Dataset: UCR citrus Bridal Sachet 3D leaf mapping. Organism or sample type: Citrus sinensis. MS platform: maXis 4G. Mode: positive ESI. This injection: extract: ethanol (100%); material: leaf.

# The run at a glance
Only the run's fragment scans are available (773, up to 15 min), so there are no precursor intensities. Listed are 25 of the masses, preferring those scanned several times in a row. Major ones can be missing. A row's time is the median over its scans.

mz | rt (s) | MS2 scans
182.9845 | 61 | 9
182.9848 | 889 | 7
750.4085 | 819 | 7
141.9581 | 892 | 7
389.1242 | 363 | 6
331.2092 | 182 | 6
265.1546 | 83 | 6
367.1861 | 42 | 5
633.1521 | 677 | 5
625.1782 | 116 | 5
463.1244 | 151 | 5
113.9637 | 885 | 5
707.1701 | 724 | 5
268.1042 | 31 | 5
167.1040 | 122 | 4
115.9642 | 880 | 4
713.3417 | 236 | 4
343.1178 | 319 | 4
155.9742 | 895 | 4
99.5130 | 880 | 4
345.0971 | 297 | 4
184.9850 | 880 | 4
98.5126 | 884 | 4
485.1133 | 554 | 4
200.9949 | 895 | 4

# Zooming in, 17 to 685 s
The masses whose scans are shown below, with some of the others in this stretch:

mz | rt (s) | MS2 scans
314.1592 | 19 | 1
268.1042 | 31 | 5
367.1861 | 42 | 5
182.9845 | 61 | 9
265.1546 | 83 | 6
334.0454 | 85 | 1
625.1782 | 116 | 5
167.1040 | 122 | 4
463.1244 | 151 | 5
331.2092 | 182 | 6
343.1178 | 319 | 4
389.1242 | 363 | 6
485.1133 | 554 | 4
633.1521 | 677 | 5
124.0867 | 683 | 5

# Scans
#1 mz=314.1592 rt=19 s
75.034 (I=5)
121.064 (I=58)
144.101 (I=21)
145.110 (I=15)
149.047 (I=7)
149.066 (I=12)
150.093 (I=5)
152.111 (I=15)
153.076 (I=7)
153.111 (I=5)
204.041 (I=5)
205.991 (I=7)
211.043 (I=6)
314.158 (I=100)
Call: Ion C15H24NO6+, likely [M+H]+ of C15H23NO6; structure open.
Ranked candidates for C15H23NO6 [M+H]+: 0.19 CNCCc1ccc(OC2OC(CO)C(O)C(O)C2O)cc1 (in silico); 0.81 other
Peak formulas, by exact mass: 314.158 C15H24NO6+ precursor; 153.076 C5H13O5+; 144.101 C7H14NO2+; 121.064 C8H9O+

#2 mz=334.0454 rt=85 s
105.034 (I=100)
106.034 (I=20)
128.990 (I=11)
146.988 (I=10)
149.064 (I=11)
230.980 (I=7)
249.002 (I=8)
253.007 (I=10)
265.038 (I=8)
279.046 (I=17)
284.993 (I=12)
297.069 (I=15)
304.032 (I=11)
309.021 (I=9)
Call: Level 4: C15H10F2N3O2S+.
Peak formulas, by exact mass: 304.032 C14H8F2N3OS+ (loss of CH2O); 128.990 C4H2FN2S+

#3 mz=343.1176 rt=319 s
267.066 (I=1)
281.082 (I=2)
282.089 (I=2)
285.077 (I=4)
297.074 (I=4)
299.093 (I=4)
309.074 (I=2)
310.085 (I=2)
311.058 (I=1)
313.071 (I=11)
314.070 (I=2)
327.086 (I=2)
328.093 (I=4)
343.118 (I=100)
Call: The ion is C19H19O6+. Likely class: Flavonoids.
Peak formulas, by exact mass: 343.118 C19H19O6+ precursor; 327.086 C18H15O6+ (loss of CH4); 313.071 C17H13O6+ (loss of C2H6); 309.074 C18H13O5+; 299.093 C17H15O5+ (loss of C2H4O); 297.074 C17H13O5+ (loss of C2H6O); 285.077 C16H13O5+ (loss of C3H6O); 281.082 C17H13O4+ (loss of C2H6O2); 267.066 C16H11O4+ (loss of C3H8O2)

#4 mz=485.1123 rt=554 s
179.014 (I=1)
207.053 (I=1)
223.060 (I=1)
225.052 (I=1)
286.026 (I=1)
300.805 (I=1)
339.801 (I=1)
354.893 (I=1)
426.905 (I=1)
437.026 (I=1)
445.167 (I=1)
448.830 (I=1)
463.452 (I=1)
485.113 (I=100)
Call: The ion is C23H21F3N2NaO3S+. Another ion of the same compound would help confirm this.
Peak formulas, by exact mass: 485.113 C23H21F3N2NaO3S+ precursor; 223.060 C9H13F2O2S+

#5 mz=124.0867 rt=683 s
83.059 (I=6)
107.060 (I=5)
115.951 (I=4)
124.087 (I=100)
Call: The ion is C6H10N3+.
Peak formulas, by exact mass: 124.087 C6H10N3+ precursor; 107.060 C6H7N2+ (loss of NH3); 83.059 C4H7N2+ (loss of C2H3N)

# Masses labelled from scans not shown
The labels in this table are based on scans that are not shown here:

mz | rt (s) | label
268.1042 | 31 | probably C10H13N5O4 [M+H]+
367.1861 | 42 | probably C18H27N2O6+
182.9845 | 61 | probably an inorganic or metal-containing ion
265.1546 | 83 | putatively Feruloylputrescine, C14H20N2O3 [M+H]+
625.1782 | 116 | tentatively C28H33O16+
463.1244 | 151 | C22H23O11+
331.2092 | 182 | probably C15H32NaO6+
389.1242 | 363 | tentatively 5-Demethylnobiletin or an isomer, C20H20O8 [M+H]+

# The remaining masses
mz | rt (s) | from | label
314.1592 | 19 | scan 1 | probably C15H23NO6 [M+H]+
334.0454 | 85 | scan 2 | C15H10F2N3O2S+
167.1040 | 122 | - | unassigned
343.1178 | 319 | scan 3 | C19H19O6+
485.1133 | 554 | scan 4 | probably C23H21F3N2NaO3S+
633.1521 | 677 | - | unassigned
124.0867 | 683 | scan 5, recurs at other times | C6H10N3+ (perhaps background, or a peak's tail)